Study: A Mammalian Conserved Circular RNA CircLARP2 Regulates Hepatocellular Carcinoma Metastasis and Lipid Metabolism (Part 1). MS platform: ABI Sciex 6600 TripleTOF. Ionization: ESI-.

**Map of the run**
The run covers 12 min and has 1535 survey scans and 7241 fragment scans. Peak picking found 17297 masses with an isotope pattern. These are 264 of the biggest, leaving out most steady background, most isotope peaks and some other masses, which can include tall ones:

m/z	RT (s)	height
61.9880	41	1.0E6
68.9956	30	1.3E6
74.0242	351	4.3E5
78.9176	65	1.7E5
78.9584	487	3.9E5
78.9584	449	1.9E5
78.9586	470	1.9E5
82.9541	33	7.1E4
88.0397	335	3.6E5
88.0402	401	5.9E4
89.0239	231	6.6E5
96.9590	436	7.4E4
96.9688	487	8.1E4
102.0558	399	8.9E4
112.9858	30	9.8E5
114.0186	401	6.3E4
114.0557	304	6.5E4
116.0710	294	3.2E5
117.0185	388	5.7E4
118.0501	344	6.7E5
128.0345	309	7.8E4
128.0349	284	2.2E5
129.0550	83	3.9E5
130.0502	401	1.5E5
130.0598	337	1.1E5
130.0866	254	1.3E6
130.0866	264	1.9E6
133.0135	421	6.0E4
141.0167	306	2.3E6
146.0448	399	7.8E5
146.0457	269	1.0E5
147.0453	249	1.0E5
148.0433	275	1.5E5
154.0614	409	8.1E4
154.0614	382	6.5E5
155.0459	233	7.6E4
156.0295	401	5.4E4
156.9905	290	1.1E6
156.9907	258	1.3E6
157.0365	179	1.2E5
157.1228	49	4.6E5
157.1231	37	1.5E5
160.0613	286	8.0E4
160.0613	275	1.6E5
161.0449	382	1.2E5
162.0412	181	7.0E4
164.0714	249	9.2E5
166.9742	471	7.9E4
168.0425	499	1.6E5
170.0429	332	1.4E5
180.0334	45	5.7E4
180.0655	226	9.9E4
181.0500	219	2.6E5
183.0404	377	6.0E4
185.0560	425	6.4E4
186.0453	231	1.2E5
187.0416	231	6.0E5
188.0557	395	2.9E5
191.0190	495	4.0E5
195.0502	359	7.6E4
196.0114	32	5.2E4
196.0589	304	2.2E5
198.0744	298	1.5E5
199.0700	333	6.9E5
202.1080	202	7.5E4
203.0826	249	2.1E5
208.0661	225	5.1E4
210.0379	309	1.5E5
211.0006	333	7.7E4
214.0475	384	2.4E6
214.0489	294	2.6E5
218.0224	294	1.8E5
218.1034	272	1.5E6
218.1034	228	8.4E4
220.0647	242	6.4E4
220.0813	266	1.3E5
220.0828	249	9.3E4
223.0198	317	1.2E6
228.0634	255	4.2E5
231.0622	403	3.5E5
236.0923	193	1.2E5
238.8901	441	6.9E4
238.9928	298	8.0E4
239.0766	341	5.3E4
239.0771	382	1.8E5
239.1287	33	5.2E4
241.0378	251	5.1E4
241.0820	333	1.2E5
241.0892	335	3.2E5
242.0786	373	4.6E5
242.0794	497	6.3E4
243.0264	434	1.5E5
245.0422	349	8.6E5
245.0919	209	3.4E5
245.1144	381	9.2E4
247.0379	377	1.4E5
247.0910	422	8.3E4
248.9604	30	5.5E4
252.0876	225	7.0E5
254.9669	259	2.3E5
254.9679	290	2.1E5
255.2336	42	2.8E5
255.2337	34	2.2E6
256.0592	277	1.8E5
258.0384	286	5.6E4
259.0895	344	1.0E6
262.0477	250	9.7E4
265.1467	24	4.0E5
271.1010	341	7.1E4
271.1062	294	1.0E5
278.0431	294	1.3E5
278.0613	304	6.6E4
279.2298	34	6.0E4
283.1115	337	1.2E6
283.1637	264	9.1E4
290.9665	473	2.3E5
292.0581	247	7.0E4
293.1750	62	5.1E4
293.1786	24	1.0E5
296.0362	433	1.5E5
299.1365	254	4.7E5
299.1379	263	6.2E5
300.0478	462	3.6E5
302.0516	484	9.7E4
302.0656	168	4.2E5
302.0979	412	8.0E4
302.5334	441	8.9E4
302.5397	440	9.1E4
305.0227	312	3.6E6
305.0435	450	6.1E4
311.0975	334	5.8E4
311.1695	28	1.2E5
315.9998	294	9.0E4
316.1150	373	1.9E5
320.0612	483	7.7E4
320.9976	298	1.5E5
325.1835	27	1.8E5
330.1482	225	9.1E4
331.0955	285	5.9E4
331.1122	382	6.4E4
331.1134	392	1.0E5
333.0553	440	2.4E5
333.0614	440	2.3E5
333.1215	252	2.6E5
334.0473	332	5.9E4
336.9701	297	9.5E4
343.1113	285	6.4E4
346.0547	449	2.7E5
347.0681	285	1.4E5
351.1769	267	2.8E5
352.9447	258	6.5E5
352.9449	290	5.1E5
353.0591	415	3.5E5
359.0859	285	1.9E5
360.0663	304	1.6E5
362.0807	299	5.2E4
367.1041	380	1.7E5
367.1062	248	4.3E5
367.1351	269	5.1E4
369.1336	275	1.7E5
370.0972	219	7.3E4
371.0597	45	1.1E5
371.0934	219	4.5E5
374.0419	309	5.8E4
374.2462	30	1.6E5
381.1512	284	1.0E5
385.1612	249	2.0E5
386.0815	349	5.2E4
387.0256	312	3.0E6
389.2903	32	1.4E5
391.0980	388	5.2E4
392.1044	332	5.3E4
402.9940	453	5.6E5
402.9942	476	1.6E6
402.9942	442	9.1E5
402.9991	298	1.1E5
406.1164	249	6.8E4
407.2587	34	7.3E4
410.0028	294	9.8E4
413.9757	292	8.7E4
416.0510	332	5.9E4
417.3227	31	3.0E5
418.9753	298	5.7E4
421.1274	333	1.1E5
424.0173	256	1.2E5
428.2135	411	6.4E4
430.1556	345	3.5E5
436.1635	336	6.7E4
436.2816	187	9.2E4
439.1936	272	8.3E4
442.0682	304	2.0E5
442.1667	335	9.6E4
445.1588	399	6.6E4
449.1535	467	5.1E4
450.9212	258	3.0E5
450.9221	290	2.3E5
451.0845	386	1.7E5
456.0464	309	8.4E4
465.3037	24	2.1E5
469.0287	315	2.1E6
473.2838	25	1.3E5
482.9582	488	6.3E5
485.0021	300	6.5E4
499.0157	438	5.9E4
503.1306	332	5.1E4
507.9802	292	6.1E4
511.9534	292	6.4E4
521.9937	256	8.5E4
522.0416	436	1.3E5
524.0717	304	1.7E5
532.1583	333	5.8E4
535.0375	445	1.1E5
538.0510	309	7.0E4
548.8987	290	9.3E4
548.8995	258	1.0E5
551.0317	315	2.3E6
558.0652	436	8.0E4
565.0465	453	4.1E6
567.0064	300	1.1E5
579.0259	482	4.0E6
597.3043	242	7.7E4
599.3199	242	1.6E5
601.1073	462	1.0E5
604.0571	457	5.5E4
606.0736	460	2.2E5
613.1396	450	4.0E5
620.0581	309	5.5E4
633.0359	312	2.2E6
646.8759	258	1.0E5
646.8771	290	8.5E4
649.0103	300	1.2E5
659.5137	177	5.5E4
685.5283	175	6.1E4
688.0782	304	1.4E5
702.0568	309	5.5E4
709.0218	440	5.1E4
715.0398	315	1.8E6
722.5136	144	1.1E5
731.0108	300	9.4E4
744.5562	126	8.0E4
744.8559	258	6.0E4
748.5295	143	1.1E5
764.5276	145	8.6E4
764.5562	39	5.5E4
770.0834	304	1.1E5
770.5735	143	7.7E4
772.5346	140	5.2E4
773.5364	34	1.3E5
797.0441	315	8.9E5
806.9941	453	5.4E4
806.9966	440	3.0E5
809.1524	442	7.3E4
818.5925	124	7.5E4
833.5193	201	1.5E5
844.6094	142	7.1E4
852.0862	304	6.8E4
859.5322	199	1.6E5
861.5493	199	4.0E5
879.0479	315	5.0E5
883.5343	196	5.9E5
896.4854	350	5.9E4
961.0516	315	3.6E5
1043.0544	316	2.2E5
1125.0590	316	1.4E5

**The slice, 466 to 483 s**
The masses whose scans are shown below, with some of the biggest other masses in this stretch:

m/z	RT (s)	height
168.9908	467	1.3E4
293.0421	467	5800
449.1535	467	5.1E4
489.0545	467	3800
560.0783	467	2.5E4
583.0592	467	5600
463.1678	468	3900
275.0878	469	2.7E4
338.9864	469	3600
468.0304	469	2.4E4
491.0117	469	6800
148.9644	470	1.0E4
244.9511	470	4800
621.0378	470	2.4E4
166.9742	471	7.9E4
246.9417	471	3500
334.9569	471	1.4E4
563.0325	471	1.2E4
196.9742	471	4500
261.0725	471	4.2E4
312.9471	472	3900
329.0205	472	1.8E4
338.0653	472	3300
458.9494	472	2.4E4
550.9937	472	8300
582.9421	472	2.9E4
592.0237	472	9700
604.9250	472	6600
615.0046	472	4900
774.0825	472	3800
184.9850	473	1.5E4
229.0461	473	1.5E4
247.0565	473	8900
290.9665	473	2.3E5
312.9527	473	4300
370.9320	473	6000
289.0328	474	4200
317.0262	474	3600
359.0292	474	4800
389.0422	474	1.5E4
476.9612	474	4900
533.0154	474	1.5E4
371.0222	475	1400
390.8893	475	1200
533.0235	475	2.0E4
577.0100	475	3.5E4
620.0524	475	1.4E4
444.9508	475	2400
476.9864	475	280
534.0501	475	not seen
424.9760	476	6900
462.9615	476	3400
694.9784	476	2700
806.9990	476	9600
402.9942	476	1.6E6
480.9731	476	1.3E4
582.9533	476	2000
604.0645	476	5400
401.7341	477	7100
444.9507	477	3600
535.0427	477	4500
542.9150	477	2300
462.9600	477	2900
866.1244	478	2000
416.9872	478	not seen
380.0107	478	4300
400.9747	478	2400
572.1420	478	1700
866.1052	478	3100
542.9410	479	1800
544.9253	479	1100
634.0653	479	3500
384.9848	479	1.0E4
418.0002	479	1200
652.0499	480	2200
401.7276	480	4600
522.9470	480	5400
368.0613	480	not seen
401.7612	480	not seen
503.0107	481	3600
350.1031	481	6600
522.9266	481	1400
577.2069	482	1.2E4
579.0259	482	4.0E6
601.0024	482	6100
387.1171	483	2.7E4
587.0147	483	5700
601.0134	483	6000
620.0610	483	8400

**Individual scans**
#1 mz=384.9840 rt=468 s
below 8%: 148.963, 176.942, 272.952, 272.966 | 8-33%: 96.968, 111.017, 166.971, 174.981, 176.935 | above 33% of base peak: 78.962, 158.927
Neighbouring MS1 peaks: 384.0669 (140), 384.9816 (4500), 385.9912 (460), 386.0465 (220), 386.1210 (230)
C9H11N2O11P2-; most likely C9H12N2O11P2 as [M-H]-. No structure assigned. Some main peaks are unassigned, so the spectrum may be mixed.

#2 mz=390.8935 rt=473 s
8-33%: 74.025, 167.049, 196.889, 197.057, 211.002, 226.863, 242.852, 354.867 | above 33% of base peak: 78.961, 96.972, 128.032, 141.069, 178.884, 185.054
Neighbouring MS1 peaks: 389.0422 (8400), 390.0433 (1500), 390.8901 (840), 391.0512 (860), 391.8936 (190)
Low-mass fragments fit 74.025 C2H4NO2-. No formula scored well. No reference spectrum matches. The spectrum may be mixed.

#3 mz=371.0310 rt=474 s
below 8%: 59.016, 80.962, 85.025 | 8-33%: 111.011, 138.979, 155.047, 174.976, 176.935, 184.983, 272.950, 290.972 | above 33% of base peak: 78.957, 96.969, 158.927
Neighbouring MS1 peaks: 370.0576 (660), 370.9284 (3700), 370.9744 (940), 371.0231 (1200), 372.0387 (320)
Likely inorganic or metal-containing ion. Estimated probability 0.80.

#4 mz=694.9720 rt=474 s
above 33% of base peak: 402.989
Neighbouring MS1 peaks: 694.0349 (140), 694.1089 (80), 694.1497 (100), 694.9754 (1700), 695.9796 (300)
Candidate ion formulas, none certain: C22H16O24P-, score 0.09. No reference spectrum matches.

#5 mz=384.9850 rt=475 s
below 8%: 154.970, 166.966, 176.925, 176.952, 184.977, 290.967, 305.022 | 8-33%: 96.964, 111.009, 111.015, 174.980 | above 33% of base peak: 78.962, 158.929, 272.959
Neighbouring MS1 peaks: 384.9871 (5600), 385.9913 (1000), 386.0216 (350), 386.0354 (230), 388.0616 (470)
Best ion formula, uncertain: C9H11N2O11P2-. Some main peaks are unassigned, so the spectrum may be mixed.

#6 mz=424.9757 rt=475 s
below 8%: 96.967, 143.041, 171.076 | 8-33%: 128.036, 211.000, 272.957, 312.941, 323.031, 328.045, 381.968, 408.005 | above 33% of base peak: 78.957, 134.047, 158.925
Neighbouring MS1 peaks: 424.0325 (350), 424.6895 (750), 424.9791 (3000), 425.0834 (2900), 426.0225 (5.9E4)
Likely inorganic or metal-containing ion. Estimated probability 0.80. The spectrum may be mixed.

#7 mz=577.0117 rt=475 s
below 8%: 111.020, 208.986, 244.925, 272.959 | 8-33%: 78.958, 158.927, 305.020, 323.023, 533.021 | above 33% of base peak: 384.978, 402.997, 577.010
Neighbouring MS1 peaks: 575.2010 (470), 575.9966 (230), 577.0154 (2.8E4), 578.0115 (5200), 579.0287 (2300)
C15H19N2O18P2-; most likely C15H20N2O18P2 as [M-H]-. No structure assigned. Estimated probability 0.99. Likely class: Pyrimidine nucleotides.
Possible structures for C15H20N2O18P2 [M-H]- (probability): O=C(O)C1OC(OP(=O)(O)OP(=O)(O)OCC2OC(n3ccc(=O)[nH]c3=O)C(O)C2O)C(O)C(O)C1=O (in silico): 0.15 | none of these: 0.85
Fragment ions: 78.958 O3P- | 111.020 C4H3N2O2- | 208.986 C5H6O7P- | 244.925 C3H3O9P2- | 533.021 C14H19N2O16P2- (loss of CO2) | 577.010 precursor

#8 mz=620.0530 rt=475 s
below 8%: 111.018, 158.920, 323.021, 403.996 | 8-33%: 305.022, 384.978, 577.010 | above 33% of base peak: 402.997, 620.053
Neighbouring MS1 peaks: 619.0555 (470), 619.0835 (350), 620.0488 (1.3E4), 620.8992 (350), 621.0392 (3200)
[M-H]- of C17H25N3O18P2; best candidate, uncertain: CC(=O)NC1C(OP(=O)(O)OP(=O)(O)OCC2OC(n3ccc(=O)[nH]c3=O)C(O)C2O)OC(C(=O)O)C(O)C1O. Estimated probability 0.63.
Possible structures for C17H25N3O18P2 [M-H]- (probability): CC(=O)NC1C(OP(=O)(O)OP(=O)(O)OCC2OC(n3ccc(=O)[nH]c3=O)C(O)C2O)OC(C(=O)O)C(O)C1O: 0.63 | CC(=O)NC1C(O)OC(C(=O)OP(=O)(O)OP(=O)(O)OCC2OC(n3ccc(=O)[nH]c3=O)C(O)C2O)C(O)C1O: 0.07 | COP(=O)(OC1OC(n2ccc(=O)[nH]c2=O)C(O)C1O)OP(=O)(O)OC(=O)C1OC(O)C(NC(C)=O)C(O)C1O: 0.04 | none of these: 0.26
Fragment ions: 577.010 C15H19N2O18P2- (loss of C2H5N) | 620.053 precursor

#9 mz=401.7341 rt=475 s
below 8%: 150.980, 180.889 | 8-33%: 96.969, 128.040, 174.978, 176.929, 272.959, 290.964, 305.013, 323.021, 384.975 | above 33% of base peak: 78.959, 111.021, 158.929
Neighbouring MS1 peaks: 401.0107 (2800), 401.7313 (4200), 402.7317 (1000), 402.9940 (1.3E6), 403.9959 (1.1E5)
Likely inorganic or metal-containing ion. Estimated probability 0.80.

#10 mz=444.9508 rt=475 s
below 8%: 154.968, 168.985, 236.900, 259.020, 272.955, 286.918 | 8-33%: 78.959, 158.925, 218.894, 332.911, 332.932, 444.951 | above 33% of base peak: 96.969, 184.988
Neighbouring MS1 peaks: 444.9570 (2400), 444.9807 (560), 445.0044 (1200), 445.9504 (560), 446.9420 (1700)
Likely inorganic or metal-containing ion. Estimated probability 0.80.

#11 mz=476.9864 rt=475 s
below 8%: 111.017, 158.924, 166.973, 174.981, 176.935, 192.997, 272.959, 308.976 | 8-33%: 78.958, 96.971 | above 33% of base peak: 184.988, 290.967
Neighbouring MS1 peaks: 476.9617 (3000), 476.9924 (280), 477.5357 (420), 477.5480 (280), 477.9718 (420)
Likely inorganic or metal-containing ion. Estimated probability 0.65.

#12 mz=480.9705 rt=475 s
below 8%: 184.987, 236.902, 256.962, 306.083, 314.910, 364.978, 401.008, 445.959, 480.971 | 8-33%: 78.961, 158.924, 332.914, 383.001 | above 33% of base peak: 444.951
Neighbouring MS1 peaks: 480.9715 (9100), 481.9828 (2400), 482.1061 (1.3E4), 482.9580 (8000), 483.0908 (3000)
Likely inorganic or metal-containing ion. Estimated probability 0.80.

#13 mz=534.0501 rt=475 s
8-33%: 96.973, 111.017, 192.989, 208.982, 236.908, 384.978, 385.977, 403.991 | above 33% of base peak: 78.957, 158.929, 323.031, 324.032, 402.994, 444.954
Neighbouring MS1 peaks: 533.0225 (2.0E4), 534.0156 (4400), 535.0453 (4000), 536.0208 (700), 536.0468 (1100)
C14H22N3O15P2-; most likely C14H23N3O15P2 as [M-H]-. No structure assigned. Estimated probability 0.74.
Possible structures for C14H23N3O15P2 [M-H]- (probability): UDP-4-amino-4-deoxy-arabinopyranose, NC1COC(OP(=O)(O)OP(=O)(O)OCC2OC(n3ccc(=O)[nH]c3=O)C(O)C2O)C(O)C1O: 0.38 | N=c1ccn(C2OC(COP(=O)(O)OP(=O)(O)OC3OCC(O)C(O)C3O)C(O)C2O)c(O)n1: 0.06 | none of these: 0.56
Fragment ions: 444.954 C11H11O15P2- (loss of C3H11N3)

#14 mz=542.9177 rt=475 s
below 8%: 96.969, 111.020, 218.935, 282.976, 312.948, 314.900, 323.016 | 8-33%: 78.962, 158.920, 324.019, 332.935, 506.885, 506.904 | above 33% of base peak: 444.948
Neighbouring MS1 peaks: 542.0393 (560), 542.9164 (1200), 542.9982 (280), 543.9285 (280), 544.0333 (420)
Likely inorganic or metal-containing ion. Estimated probability 0.65.

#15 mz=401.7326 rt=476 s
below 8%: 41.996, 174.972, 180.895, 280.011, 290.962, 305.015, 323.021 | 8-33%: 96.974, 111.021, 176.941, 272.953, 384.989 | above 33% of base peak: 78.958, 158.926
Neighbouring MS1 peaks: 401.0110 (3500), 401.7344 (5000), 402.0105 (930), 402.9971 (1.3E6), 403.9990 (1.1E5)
Likely inorganic or metal-containing ion. Estimated probability 0.80.

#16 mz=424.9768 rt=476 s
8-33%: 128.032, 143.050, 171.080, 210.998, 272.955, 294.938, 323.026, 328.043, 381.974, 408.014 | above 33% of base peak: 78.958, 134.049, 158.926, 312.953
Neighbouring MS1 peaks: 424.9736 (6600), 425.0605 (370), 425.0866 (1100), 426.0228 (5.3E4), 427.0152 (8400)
Likely inorganic or metal-containing ion. Estimated probability 0.80.

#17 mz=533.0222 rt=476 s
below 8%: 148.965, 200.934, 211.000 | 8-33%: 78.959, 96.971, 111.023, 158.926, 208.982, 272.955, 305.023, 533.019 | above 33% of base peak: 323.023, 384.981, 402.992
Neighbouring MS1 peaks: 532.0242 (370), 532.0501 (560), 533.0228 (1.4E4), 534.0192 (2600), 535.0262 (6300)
Comes out with scan 7, whose fragments include this mass, so it may be a piece broken off in the ion source. From this scan alone: C14H19N2O16P2-; most likely C14H20N2O16P2 as [M-H]-. No structure assigned. Estimated probability 0.99. Likely class: Pyrimidine nucleotides.
Possible structures for C14H20N2O16P2 [M-H]- (probability): UDP-Ara4O, O=C1COC(OP(=O)(O)OP(=O)(O)OCC2OC(n3ccc(=O)[nH]c3=O)C(O)C2O)C(O)C1O: 0.18 | none of these: 0.82
Fragment ions: 78.959 O3P- | 96.971 H2O4P- | 148.965 C3H2O5P- | 200.934 C2H3O7P2- | 533.019 precursor

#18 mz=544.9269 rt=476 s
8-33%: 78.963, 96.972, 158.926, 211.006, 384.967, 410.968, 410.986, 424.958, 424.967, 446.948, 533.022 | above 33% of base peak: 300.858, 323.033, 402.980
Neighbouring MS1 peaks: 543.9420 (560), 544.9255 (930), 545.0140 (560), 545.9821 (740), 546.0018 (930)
Likely inorganic or metal-containing ion. Estimated probability 0.65.

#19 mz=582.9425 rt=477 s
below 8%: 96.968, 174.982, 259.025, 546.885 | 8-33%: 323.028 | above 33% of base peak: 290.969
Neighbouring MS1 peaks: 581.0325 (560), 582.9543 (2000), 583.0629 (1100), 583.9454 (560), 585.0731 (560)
Likely inorganic or metal-containing ion. Estimated probability 0.80.

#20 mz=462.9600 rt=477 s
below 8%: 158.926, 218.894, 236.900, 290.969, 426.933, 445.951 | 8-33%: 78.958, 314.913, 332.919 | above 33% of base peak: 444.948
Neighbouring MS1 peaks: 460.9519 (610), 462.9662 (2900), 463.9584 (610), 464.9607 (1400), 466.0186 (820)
Likely inorganic or metal-containing ion. Estimated probability 0.80.

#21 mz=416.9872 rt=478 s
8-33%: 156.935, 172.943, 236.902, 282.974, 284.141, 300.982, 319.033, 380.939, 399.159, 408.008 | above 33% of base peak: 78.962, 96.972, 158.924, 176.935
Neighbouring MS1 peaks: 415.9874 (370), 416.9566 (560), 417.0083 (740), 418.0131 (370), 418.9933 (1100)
Likely inorganic or metal-containing ion. Estimated probability 0.65.

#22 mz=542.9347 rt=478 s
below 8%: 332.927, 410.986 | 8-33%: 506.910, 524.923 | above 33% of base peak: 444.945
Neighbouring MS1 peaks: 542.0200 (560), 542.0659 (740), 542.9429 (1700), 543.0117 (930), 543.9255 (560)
Likely inorganic or metal-containing ion. Estimated probability 0.65.

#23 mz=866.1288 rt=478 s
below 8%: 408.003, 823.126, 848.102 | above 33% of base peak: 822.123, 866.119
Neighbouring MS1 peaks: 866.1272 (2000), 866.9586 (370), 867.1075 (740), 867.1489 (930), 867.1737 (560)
Likely Methylmalonyl-CoA, CC(C(=O)O)C(=O)SCCNC(=O)CCNC(=O)C(O)C(C)(C)COP(=O)(O)OP(=O)(O)OCC1OC(n2cnc3c(N)ncnc32)C(O)C1OP(=O)(O)O (C25H40N7O19P3S, [M-H]-).

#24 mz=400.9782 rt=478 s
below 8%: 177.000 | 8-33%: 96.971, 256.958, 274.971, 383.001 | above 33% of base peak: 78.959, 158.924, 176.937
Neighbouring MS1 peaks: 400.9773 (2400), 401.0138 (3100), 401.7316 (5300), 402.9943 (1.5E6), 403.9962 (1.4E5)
Likely inorganic or metal-containing ion. Estimated probability 0.80. The spectrum may be mixed.

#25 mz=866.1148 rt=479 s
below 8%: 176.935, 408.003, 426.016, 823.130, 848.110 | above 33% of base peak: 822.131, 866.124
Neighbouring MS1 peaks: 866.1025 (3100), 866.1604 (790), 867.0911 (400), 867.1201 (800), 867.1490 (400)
Likely Methylmalonyl-CoA, CC(C(=O)O)C(=O)SCCNC(=O)CCNC(=O)C(O)C(C)(C)COP(=O)(O)OP(=O)(O)OCC1OC(n2cnc3c(N)ncnc32)C(O)C1OP(=O)(O)O (C25H40N7O19P3S, [M-H]-). Estimated probability 0.85. Likely class: Fatty Acyls.
Possible structures for C25H40N7O19P3S [M-H]- (probability): Methylmalonyl-CoA, CC(C(=O)O)C(=O)SCCNC(=O)CCNC(=O)C(O)C(C)(C)COP(=O)(O)OP(=O)(O)OCC1OC(n2cnc3c(N)ncnc32)C(O)C1OP(=O)(O)O: 0.85 | none of these: 0.15
Fragment ions: 822.131 C24H39N7O17P3S- (loss of CO2) | 866.124 precursor

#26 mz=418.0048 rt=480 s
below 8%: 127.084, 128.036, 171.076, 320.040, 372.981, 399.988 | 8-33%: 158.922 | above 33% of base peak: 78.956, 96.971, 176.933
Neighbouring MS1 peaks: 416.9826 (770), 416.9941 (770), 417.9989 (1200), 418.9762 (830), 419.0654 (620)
C9H14N3O12P2-; most likely C9H15N3O12P2 as [M-H]-. No structure assigned. Some main peaks are unassigned, so the spectrum may be mixed.

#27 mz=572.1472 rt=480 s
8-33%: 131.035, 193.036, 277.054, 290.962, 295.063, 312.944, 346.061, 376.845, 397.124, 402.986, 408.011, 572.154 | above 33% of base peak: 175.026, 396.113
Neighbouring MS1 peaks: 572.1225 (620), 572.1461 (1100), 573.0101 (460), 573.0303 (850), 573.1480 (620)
Mass differences fit C6H8O6 to 396.113. No formula scored well. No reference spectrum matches.

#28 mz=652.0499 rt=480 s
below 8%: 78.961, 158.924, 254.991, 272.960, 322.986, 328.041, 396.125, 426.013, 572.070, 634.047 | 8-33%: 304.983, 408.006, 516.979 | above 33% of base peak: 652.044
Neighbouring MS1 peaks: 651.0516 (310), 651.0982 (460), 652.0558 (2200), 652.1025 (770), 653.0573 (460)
C16H25N5O17P3-; most likely C16H26N5O17P3 as [M-H]-. No structure assigned. This scan alone may not settle the call. Estimated probability 0.87.
Possible structures for C16H26N5O17P3 [M-H]- (probability): COC1OC(COP(=O)(O)OP(=O)(O)OCC2OC(n3cnc4c(N)ncnc43)C(OP(=O)(O)O)C2O)C(O)C1O (in silico): 0.11 | none of these: 0.89

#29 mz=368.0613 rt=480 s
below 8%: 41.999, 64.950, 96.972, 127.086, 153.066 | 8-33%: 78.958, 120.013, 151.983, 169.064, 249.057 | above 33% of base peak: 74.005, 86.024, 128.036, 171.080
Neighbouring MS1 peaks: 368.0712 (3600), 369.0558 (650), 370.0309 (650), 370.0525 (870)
Composition C11H18N3O7S2-; not identified further.

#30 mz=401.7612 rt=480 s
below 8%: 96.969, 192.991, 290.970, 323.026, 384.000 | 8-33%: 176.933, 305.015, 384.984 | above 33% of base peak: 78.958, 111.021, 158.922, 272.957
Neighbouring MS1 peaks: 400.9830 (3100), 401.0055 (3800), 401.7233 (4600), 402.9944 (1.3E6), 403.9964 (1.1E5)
Likely inorganic or metal-containing ion. Estimated probability 0.80.

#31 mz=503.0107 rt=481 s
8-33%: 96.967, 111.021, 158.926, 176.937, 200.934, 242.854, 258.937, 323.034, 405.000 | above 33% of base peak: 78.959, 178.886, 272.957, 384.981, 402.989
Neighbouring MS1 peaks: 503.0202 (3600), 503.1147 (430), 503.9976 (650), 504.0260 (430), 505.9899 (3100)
Likely inorganic or metal-containing ion. Estimated probability 0.80.

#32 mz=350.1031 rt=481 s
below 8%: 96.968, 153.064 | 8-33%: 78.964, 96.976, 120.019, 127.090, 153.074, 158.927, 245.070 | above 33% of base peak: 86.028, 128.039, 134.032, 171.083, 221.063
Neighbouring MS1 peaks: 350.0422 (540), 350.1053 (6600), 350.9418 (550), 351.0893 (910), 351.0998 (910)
C12H20N3O7S-; most likely C12H21N3O7S as [M-H]-. No structure assigned. Estimated probability 0.92. Likely class: Carboxylic acids and derivatives. This scan alone may not settle the call.
Fragment ions: 96.976 C4HOS- | 153.074 C9H13S- | 245.070 C7H17O7S-

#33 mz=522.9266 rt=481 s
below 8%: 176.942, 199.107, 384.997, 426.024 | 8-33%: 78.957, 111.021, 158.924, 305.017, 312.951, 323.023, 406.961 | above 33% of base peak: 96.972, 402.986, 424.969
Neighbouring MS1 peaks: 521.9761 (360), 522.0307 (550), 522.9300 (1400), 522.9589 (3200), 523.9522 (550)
Likely inorganic or metal-containing ion. Estimated probability 0.65. The spectrum may be mixed.

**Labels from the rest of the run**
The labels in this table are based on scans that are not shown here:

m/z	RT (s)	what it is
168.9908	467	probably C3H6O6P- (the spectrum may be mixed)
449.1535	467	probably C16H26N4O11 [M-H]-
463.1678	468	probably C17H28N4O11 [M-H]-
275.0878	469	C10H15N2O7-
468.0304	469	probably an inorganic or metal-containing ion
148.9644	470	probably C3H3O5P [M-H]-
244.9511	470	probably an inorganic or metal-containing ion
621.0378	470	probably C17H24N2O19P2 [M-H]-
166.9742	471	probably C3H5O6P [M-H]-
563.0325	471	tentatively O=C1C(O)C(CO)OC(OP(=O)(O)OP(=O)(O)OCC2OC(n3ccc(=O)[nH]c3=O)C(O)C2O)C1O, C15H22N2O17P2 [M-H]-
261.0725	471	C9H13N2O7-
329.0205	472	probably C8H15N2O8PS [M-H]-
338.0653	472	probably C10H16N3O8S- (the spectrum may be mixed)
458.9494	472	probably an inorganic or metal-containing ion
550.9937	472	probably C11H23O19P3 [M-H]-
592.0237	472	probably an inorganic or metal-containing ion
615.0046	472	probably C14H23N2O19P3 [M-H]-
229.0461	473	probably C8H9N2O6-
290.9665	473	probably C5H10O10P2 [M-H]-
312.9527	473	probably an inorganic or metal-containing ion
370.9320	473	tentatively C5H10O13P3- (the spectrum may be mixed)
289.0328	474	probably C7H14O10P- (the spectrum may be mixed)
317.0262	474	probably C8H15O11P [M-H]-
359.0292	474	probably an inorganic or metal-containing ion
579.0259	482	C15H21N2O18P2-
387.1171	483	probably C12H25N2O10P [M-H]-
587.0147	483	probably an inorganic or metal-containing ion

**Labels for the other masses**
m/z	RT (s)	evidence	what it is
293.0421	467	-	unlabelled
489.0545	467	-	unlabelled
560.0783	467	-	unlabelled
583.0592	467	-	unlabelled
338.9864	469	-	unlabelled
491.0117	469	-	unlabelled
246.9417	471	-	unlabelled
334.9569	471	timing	probably [2M-H]- of the molecule that gives 166.9742 (C3H5O6P)
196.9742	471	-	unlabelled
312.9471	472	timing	probably [M+Na-2H]- of the molecule that gives 290.9665 (C5H10O10P2)
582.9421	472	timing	probably [2M-H]- of the molecule that gives 290.9665 (C5H10O10P2)
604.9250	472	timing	probably [2M+Na-2H]- of the molecule that gives 290.9665 (C5H10O10P2)
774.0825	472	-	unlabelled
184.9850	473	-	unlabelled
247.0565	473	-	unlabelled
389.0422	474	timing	probably [M+CH3COO]- of the molecule that gives 329.0205 (C8H15N2O8PS)
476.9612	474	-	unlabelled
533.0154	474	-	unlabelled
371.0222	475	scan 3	probably an inorganic or metal-containing ion
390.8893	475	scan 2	unlabelled
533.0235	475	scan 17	probably C14H20N2O16P2 [M-H]-
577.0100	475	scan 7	probably C15H20N2O18P2 [M-H]-
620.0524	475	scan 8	tentatively CC(=O)NC1C(OP(=O)(O)OP(=O)(O)OCC2OC(n3ccc(=O)[nH]c3=O)C(O)C2O)OC(C(=O)O)C(O)C1O, C17H25N3O18P2 [M-H]-
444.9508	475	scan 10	probably an inorganic or metal-containing ion
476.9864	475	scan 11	probably an inorganic or metal-containing ion
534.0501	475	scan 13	probably C14H23N3O15P2 [M-H]- (not in the survey scan, so doubtful)
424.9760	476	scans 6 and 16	probably an inorganic or metal-containing ion
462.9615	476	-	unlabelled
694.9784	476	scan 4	unlabelled
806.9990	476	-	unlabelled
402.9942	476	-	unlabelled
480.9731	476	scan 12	probably an inorganic or metal-containing ion
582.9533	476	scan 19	probably an inorganic or metal-containing ion
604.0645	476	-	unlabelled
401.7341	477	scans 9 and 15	probably an inorganic or metal-containing ion
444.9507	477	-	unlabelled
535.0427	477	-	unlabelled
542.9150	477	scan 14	probably an inorganic or metal-containing ion
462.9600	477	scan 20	probably an inorganic or metal-containing ion
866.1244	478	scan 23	likely Methylmalonyl-CoA, C25H40N7O19P3S [M-H]-
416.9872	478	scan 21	probably an inorganic or metal-containing ion (not in the survey scan, so doubtful)
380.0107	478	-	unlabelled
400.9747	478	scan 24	probably an inorganic or metal-containing ion
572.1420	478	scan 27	unlabelled
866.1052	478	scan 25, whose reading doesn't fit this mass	unlabelled
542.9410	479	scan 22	probably an inorganic or metal-containing ion
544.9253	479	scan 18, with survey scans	probably an isotope peak of 542.9238
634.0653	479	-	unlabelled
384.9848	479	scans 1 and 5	probably C9H12N2O11P2 [M-H]- (the spectrum may be mixed)
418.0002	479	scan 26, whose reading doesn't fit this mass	unlabelled
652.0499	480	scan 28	probably C16H26N5O17P3 [M-H]-
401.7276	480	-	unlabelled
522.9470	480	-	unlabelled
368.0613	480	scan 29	probably C11H18N3O7S2- (not in the survey scan, so doubtful)
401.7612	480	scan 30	probably an inorganic or metal-containing ion (not in the survey scan, so doubtful)
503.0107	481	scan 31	probably an inorganic or metal-containing ion
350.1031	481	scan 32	probably C12H21N3O7S [M-H]-
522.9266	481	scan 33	probably an inorganic or metal-containing ion
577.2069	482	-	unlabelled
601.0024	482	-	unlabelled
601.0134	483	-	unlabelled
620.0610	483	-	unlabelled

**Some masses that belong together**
- At 471 s, 2 masses probably come from one molecule, C3H5O6P: 166.9742 [M-H]- and 334.9569 [2M-H]-.
- At 472 s, 2 masses probably come from one molecule, C8H15N2O8PS: 329.0205 [M-H]- and 389.0422 [M+CH3COO]-.
- At 473 s, 4 masses probably come from one molecule, C5H10O10P2: 290.9665 [M-H]-, 312.9471 [M+Na-2H]-, 582.9421 [2M-H]- and 604.9250 [2M+Na-2H]-.